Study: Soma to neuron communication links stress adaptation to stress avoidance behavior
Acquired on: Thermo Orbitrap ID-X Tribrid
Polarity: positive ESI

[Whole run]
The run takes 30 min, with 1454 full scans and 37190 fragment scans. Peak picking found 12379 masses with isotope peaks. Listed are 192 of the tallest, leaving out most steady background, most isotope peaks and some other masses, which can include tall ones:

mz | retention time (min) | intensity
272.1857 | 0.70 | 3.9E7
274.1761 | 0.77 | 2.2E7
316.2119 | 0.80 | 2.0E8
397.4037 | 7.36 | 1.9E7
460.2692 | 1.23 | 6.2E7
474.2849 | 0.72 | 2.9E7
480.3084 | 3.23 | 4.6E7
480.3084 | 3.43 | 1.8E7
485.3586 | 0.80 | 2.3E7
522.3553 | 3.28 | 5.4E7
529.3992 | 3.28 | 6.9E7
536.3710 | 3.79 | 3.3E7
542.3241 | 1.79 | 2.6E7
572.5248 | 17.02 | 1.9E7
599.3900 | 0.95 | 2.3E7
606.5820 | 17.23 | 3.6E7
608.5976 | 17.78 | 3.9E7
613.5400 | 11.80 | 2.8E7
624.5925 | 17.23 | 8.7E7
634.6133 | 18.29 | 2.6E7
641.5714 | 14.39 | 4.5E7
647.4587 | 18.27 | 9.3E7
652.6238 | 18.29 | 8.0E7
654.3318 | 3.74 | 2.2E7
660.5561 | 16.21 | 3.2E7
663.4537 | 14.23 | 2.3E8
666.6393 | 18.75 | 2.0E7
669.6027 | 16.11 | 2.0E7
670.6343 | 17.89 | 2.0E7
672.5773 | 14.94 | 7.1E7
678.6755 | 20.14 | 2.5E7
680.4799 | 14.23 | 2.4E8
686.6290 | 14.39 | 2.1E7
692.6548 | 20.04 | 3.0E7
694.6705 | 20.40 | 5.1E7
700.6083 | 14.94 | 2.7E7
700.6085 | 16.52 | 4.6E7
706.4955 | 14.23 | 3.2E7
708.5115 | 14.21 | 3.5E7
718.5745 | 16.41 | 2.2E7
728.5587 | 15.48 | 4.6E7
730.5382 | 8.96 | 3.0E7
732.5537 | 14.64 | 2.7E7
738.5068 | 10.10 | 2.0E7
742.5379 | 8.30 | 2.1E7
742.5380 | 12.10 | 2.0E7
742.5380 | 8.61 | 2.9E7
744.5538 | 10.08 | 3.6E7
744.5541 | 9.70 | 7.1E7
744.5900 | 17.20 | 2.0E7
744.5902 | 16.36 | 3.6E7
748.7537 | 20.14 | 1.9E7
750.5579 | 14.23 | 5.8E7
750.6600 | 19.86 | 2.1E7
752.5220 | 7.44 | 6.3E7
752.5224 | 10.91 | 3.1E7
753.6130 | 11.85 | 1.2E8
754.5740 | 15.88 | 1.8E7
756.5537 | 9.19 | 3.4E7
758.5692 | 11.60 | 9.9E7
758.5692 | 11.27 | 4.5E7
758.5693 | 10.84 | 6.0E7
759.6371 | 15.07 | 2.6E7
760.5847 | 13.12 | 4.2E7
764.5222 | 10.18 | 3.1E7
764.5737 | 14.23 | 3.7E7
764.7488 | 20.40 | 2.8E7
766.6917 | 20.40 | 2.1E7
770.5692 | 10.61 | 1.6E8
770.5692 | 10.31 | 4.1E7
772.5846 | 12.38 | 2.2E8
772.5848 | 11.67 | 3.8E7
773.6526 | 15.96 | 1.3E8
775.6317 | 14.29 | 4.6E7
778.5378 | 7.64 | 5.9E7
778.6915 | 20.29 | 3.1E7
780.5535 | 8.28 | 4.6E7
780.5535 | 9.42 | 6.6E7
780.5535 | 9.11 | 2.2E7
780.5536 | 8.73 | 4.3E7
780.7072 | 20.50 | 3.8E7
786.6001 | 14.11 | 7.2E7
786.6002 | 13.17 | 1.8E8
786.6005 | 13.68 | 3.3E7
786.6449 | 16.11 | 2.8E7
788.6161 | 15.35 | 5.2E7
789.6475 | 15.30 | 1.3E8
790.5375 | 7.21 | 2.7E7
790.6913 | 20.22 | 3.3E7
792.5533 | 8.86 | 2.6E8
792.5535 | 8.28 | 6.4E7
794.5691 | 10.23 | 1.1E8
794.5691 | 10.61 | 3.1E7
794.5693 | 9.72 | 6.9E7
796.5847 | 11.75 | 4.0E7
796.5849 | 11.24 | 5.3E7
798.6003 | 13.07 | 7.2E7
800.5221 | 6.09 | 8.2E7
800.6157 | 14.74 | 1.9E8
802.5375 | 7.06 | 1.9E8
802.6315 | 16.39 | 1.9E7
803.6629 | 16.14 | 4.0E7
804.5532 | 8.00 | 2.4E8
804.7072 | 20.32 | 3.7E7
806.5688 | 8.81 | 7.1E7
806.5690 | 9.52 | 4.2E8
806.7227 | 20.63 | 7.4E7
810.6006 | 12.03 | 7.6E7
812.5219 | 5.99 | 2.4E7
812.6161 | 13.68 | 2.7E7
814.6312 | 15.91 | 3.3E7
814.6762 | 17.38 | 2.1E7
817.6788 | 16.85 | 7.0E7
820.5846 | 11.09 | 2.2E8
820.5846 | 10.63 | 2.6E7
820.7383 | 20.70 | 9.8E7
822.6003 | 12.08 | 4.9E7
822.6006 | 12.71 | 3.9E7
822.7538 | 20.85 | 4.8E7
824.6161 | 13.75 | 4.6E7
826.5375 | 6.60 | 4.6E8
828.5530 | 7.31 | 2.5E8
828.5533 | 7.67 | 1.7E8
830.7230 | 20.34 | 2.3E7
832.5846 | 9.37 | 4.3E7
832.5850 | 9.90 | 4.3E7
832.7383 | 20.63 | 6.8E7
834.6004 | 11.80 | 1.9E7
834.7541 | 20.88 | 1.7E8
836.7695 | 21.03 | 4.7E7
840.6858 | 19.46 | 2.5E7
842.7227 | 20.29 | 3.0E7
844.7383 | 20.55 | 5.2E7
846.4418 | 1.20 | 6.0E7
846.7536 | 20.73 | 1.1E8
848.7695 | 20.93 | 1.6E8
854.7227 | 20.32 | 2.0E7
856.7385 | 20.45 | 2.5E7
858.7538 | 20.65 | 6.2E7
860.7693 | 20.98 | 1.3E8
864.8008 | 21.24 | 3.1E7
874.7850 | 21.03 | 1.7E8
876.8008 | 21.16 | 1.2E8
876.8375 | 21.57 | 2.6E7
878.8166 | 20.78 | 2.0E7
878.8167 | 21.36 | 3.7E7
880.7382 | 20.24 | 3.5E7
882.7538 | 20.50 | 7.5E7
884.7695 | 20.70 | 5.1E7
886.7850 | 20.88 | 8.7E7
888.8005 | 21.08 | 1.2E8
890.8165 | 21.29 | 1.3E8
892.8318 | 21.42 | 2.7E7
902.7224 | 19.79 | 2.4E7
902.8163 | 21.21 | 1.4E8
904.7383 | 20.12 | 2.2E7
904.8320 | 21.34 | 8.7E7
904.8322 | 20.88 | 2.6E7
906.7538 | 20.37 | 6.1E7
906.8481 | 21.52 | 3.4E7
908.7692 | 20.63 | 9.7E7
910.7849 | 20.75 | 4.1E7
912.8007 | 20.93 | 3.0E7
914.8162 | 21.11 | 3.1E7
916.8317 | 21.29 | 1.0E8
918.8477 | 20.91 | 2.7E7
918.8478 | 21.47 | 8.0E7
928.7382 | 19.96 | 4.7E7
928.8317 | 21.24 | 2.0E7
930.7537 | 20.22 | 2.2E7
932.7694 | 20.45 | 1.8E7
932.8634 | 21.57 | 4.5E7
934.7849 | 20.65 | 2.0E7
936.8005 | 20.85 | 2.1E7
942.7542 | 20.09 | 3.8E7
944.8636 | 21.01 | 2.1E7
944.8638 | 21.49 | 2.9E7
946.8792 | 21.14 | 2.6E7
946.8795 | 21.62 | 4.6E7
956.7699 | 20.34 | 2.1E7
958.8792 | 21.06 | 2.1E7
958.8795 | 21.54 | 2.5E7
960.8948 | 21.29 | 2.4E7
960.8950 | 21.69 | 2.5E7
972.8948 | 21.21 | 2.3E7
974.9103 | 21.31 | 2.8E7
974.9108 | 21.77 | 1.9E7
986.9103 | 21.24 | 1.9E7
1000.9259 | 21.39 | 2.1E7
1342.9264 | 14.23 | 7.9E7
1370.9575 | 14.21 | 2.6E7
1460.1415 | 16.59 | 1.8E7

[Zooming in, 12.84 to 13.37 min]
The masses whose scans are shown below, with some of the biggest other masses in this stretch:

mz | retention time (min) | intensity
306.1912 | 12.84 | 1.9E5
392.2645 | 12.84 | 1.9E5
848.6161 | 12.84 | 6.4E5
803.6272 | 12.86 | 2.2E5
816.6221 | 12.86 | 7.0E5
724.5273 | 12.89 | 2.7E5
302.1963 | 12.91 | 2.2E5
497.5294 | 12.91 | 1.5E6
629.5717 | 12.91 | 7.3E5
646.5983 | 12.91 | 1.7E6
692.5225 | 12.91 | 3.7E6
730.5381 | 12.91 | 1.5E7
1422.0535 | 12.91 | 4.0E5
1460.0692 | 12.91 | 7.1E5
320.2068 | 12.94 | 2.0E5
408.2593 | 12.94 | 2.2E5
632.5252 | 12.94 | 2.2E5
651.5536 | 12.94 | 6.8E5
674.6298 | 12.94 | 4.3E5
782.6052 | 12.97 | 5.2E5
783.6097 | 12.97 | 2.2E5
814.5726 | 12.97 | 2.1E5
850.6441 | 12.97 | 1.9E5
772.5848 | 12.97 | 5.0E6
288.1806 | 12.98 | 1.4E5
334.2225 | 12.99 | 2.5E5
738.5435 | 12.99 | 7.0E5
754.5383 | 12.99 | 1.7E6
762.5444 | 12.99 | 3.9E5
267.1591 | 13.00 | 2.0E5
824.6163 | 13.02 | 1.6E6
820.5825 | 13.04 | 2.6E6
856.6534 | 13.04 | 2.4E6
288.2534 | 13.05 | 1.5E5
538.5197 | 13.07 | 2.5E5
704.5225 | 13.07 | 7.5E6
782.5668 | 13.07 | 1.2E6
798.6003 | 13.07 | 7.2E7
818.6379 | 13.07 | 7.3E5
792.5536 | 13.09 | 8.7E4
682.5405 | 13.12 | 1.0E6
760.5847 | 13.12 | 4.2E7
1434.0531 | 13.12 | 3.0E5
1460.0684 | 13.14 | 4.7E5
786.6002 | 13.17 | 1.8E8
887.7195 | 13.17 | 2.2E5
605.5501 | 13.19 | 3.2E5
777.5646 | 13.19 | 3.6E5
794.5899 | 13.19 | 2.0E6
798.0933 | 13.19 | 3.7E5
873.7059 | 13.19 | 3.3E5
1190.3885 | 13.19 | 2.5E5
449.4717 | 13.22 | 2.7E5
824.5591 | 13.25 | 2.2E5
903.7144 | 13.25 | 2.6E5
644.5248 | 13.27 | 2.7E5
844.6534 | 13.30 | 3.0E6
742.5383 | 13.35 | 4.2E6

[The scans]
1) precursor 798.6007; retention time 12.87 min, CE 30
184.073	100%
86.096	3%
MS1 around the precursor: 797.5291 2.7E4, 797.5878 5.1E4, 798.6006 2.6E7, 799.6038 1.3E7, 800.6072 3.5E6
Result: Best ion formula, uncertain: C45H85NO8P+.
Assigned peaks:
- m/z 184.073 C5H15NO4P+

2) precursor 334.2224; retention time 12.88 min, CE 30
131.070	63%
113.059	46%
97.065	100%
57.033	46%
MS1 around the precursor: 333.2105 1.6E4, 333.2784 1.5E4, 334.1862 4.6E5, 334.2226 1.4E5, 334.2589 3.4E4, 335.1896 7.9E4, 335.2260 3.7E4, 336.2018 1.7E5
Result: Composition C16H32NO6+; not identified further. Estimated probability 0.93.
Assigned peaks:
- m/z 57.033 C3H5O+
- m/z 97.065 C6H9O+
- m/z 113.059 C6H9O2+
- m/z 131.070 C6H11O3+

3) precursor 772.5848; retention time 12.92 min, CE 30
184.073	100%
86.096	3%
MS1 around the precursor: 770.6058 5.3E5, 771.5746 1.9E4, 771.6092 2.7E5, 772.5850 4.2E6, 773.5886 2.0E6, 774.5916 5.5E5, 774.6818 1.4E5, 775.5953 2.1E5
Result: C43H83NO8P+; most likely C43H82NO8P as [M+H]+. No structure assigned. Estimated probability 0.99. Class: Glycerophospholipids.
Assigned peaks:
- m/z 184.073 C5H15NO4P+

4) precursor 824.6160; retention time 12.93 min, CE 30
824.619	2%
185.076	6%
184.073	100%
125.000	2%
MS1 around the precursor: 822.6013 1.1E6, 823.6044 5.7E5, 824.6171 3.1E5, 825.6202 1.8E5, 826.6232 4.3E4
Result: Composition C47H87NO8P+; not identified further. Estimated probability 1.00. Class: Glycerophospholipids.
Assigned peaks:
- m/z 184.073 C5H15NO4P+
- m/z 824.619 precursor

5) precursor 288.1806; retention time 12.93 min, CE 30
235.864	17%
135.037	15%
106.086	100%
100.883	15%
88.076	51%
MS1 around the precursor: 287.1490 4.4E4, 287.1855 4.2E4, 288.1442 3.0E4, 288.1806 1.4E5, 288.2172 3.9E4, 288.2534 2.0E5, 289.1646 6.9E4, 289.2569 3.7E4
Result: Composition C14H26NO5+; not identified further. Estimated probability 0.94.
Assigned peaks:
- m/z 88.076 C4H10NO+
- m/z 106.086 C4H12NO2+

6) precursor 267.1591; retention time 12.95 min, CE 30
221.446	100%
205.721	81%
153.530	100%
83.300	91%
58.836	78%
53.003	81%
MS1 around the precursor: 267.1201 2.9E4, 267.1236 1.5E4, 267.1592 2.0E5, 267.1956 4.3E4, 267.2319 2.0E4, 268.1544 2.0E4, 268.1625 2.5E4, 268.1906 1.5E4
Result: Best ion formula, uncertain: C15H23O4+. This scan alone may not settle the call. Some main peaks are unassigned, so the spectrum may be mixed.

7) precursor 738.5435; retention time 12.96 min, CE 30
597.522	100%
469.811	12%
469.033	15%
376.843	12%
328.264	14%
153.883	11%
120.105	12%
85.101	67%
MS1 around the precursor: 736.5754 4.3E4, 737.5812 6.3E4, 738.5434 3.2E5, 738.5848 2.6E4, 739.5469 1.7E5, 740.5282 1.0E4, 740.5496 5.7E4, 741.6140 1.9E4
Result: Best ion formula, uncertain: C42H77NO7P+.
Assigned peaks:
- m/z 85.101 C6H13+
- m/z 328.264 C22H34NO+
- m/z 597.522 C40H69O3+

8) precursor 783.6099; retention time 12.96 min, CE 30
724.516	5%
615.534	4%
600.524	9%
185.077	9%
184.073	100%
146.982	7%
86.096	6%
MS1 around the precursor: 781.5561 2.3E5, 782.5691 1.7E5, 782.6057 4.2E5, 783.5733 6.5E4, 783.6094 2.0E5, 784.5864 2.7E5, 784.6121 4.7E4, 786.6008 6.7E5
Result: Best ion formula, uncertain: C45H85NO7P+. The selected precursor is its M+1 isotope peak. Estimated probability 0.83.

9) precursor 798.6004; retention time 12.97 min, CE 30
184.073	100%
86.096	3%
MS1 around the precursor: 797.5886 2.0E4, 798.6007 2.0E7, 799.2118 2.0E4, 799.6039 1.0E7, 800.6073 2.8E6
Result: Best ion formula, uncertain: C45H85NO8P+.
Assigned peaks:
- m/z 184.073 C5H15NO4P+

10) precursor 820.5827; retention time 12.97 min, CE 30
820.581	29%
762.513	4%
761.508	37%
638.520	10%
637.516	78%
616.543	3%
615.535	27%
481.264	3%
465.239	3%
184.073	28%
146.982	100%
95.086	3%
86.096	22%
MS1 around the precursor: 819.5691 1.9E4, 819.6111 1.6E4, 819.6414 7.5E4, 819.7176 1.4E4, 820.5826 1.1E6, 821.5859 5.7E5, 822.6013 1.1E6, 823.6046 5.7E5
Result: Best ion formula, uncertain: C45H84NNaO8P+.
Assigned peaks:
- m/z 86.096 C5H12N+
- m/z 146.982 C2H5NaO4P+
- m/z 615.535 C40H71O4+
- m/z 761.508 C42H75NaO8P+ (C3H9N lost)
- m/z 820.581 precursor

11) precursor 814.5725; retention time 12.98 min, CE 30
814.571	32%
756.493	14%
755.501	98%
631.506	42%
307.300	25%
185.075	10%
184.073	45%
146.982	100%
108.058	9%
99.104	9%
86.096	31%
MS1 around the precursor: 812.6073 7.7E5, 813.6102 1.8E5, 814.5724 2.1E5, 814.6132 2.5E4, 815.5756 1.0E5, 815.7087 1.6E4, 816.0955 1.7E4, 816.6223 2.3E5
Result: Probably PC O-38:6, C46H82NO7P, as [M+Na]+. Estimated probability 0.88.
Assigned peaks:
- m/z 86.096 C5H12N+
- m/z 146.982 C2H5NaO4P+
- m/z 307.300 C21H39O+
- m/z 756.493 C42H72NNaO7P+ (C4H10 lost)
- m/z 814.571 precursor

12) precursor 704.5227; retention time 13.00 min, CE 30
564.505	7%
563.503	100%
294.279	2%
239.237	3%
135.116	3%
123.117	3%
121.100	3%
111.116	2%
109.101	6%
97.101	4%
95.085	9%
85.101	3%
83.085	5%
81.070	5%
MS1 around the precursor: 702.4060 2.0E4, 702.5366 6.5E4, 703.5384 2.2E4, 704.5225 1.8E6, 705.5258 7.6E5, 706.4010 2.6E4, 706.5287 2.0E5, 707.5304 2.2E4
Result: PE 33:1, C38H74NO8P, [M+H]+; phosphatidylethanolamine by its class-specific fragments.
Assigned peaks:
- m/z 81.070 C6H9+
- m/z 83.085 C6H11+
- m/z 95.085 C7H11+
- m/z 109.101 C8H13+
- m/z 563.503 C36H67O4+

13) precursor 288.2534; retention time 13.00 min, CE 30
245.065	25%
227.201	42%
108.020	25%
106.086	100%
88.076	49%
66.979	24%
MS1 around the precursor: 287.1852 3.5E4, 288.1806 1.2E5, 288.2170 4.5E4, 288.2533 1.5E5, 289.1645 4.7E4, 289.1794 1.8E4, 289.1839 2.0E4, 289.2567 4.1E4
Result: Lauryl diethanolamide, CCCCCCCCCCCC(=O)N(CCO)CCO or a close isomer (C16H33NO3, [M+H]+). Estimated probability 0.96. Class: Fatty Acyls.
Assigned peaks:
- m/z 88.076 C4H10NO+
- m/z 106.086 C4H12NO2+
- m/z 227.201 C14H27O2+ (C2H7NO lost)
Possible structures for C16H33NO3 [M+H]+ (probability):
- Lauryl diethanolamide, CCCCCCCCCCCC(=O)N(CCO)CCO 15%
- not listed 85%

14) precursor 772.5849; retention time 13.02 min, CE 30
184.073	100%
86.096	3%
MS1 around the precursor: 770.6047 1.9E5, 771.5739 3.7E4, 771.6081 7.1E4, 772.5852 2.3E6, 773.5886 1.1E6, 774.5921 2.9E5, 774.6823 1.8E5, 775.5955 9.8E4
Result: C43H83NO8P+; most likely C43H82NO8P as [M+H]+. No structure assigned. Estimated probability 0.99. Class: Glycerophospholipids.
Assigned peaks:
- m/z 184.073 C5H15NO4P+

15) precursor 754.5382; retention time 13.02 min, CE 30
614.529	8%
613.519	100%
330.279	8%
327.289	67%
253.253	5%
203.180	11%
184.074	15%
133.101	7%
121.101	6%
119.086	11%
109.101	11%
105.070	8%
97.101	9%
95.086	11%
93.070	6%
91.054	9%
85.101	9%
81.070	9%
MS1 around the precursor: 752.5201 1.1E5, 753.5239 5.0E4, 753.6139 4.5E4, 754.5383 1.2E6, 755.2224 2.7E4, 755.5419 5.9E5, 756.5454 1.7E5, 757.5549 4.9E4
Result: Composition C42H77NO8P+; not identified further. Estimated probability 1.00. Class: Glycerophospholipids.
Assigned peaks:
- m/z 81.070 C6H9+
- m/z 85.101 C6H13+
- m/z 91.054 C7H7+
- m/z 93.070 C7H9+
- m/z 95.086 C7H11+
- m/z 97.101 C7H13+
- m/z 105.070 C8H9+
- m/z 109.101 C8H13+
- m/z 119.086 C9H11+
- m/z 121.101 C9H13+
- m/z 133.101 C10H13+
- m/z 184.074 C5H15NO4P+
- m/z 203.180 C15H23+
- m/z 327.289 C20H39O3+
- m/z 330.279 C22H36NO+
- m/z 613.519 C40H69O4+

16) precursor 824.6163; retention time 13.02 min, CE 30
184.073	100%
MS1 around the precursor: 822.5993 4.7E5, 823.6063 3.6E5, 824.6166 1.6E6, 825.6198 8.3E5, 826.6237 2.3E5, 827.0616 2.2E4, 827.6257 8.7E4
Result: C47H87NO8P+; most likely C47H86NO8P as [M+H]+. No structure assigned. Estimated probability 0.99. Class: Glycerophospholipids.
Assigned peaks:
- m/z 184.073 C5H15NO4P+

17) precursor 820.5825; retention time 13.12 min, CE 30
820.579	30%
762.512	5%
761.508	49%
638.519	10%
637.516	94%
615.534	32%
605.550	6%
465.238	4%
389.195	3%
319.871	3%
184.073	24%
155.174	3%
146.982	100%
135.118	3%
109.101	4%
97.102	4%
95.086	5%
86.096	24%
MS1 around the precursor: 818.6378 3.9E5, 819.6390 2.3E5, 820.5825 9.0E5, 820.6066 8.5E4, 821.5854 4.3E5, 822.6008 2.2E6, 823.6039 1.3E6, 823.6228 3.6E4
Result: Best ion formula, uncertain: C45H84NNaO8P+.
Assigned peaks:
- m/z 86.096 C5H12N+
- m/z 95.086 C7H11+
- m/z 109.101 C8H13+
- m/z 146.982 C2H5NaO4P+
- m/z 465.238 C23H39NaO6P+
- m/z 605.550 C39H73O4+
- m/z 615.534 C40H71O4+
- m/z 761.508 C42H75NaO8P+ (C3H9N lost)
- m/z 820.579 precursor

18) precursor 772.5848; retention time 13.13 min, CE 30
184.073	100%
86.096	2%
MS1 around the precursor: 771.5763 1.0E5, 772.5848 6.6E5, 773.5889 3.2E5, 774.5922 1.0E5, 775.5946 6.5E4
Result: C43H83NO8P+; most likely C43H82NO8P as [M+H]+. No structure assigned. Estimated probability 0.99. Class: Glycerophospholipids.
Assigned peaks:
- m/z 184.073 C5H15NO4P+

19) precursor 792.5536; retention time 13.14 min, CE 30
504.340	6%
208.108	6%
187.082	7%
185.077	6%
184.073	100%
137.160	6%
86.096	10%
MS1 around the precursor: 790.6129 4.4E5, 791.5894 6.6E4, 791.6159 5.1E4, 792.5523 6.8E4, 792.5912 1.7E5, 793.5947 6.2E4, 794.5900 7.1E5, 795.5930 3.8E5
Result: Best ion formula, uncertain: C45H79NO8P+.
Assigned peaks:
- m/z 86.096 C5H12N+
- m/z 184.073 C5H15NO4P+

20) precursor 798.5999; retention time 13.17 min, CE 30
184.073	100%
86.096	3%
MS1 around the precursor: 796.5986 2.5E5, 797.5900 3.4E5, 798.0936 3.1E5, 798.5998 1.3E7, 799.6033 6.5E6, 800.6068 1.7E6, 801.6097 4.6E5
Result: Best ion formula, uncertain: C45H85NO8P+.
Assigned peaks:
- m/z 184.073 C5H15NO4P+

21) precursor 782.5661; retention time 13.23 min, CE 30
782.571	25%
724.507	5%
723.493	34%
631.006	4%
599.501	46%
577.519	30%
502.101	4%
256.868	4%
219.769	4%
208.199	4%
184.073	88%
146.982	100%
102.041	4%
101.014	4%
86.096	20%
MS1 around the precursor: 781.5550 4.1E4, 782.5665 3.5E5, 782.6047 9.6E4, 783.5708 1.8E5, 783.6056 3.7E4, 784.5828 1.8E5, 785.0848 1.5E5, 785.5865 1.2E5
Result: Lipid PC 34:1 (C42H82NO8P, [M+Na]+); chains and positions are not fixed. Estimated probability 0.95.
Assigned peaks:
- m/z 86.096 C5H12N+
- m/z 146.982 C2H5NaO4P+
- m/z 577.519 C37H69O4+
- m/z 723.493 C39H73NaO8P+ (C3H9N lost)
- m/z 782.571 precursor

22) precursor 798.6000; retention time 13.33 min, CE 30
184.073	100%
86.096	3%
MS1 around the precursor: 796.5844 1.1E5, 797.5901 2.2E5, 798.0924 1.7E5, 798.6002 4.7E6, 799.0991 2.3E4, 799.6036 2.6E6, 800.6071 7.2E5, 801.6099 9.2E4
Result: Best ion formula, uncertain: C45H85NO8P+.
Assigned peaks:
- m/z 184.073 C5H15NO4P+

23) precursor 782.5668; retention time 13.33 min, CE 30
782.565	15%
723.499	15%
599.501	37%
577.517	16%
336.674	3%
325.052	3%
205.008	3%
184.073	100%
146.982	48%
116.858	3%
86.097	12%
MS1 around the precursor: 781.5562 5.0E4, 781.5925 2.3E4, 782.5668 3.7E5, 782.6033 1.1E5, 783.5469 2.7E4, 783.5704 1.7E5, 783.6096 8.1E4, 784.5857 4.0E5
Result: Composition C42H82NNaO8P+; not identified further. Estimated probability 0.97. Class: Glycerophospholipids.
Assigned peaks:
- m/z 86.097 C5H12N+
- m/z 146.982 C2H5NaO4P+
- m/z 577.517 C37H69O4+
- m/z 782.565 precursor

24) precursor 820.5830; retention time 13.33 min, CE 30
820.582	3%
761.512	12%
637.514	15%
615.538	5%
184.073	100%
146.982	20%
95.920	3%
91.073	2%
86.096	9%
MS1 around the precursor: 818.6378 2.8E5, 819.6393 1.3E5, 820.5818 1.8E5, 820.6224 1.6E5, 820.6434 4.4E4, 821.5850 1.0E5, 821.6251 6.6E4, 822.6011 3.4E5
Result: Composition C45H84NNaO8P+; not identified further. Estimated probability 0.98. Class: Glycerophospholipids. This ion alone may not settle the call.
Assigned peaks:
- m/z 86.096 C5H12N+
- m/z 146.982 C2H5NaO4P+
- m/z 820.582 precursor

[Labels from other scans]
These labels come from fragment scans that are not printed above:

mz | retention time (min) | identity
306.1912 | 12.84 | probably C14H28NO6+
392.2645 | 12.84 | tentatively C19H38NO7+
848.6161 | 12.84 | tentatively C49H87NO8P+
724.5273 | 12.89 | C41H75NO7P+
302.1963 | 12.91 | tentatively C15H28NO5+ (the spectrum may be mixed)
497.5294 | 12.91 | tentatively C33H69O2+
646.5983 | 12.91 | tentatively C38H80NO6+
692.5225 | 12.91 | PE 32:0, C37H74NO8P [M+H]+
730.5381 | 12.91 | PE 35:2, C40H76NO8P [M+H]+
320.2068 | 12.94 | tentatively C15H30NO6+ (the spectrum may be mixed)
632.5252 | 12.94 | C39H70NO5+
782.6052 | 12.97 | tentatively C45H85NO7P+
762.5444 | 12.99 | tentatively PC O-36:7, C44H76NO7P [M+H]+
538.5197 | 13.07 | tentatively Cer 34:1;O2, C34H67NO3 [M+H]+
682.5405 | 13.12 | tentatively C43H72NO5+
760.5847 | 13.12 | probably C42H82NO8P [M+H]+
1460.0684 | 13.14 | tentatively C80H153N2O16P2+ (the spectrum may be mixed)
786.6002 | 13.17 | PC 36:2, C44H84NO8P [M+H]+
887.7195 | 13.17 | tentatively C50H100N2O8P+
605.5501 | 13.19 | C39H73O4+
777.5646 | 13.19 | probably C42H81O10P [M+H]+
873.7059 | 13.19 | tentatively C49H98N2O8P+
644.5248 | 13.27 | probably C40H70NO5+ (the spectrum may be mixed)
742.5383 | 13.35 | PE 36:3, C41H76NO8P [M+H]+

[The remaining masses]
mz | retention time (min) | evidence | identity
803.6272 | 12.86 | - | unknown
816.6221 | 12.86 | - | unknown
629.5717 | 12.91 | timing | probably [M+H]+ of the molecule that gives 646.5983 (tentatively C38H76O6)
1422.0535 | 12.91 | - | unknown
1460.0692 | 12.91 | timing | probably [2M+H]+ of the molecule that gives 730.5381 (PE 35:2)
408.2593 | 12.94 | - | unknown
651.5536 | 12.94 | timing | probably [M+Na]+ of the molecule that gives 646.5983 (tentatively C38H76O6)
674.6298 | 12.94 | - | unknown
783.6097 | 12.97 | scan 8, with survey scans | probably an isotope peak of 782.6052
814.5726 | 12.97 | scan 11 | likely PC O-38:6, C46H82NO7P [M+Na]+
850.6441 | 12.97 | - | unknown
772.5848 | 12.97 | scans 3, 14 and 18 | probably C43H82NO8P [M+H]+
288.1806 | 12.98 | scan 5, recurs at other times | C14H26NO5+ (perhaps background, or a peak's tail)
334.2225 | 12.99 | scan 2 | C16H32NO6+
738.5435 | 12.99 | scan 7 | tentatively C42H77NO7P+
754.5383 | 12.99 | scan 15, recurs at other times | C42H77NO8P+ (perhaps background, or a peak's tail)
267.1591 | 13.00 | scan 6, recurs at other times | tentatively C15H23O4+ (the spectrum may be mixed) (perhaps background, or a peak's tail)
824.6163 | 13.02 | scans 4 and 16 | probably C47H86NO8P [M+H]+
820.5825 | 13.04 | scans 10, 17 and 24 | tentatively C45H84NNaO8P+
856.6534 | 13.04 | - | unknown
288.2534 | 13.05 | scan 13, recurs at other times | Lauryl diethanolamide or an isomer, C16H33NO3 [M+H]+, usually a lab contaminant (perhaps background, or a peak's tail)
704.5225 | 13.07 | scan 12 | PE 33:1, C38H74NO8P [M+H]+
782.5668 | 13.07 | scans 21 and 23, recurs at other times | PC 34:1, C42H82NO8P [M+Na]+ (perhaps background, or a peak's tail)
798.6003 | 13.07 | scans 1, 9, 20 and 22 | tentatively C45H85NO8P+
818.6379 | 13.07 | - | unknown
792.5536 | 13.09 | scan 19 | tentatively C45H79NO8P+
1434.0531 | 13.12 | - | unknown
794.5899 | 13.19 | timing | probably [M+NH4]+ of the molecule that gives 777.5646 (C42H81O10P)
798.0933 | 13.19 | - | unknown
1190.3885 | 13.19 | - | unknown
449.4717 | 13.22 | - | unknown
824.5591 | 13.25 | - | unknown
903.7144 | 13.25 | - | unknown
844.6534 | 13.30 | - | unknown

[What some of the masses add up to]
- At 12.91 min, 2 masses probably come from one molecule, PE 35:2 (C40H76NO8P): 730.5381 [M+H]+ and 1460.0692 [2M+H]+.
- At 12.91 min, 3 masses probably come from one molecule, C38H76O6: 646.5983 [M+NH4]+, 629.5717 [M+H]+ and 651.5536 [M+Na]+.
- At 13.19 min, 2 masses probably come from one molecule, C42H81O10P: 777.5646 [M+H]+ and 794.5899 [M+NH4]+.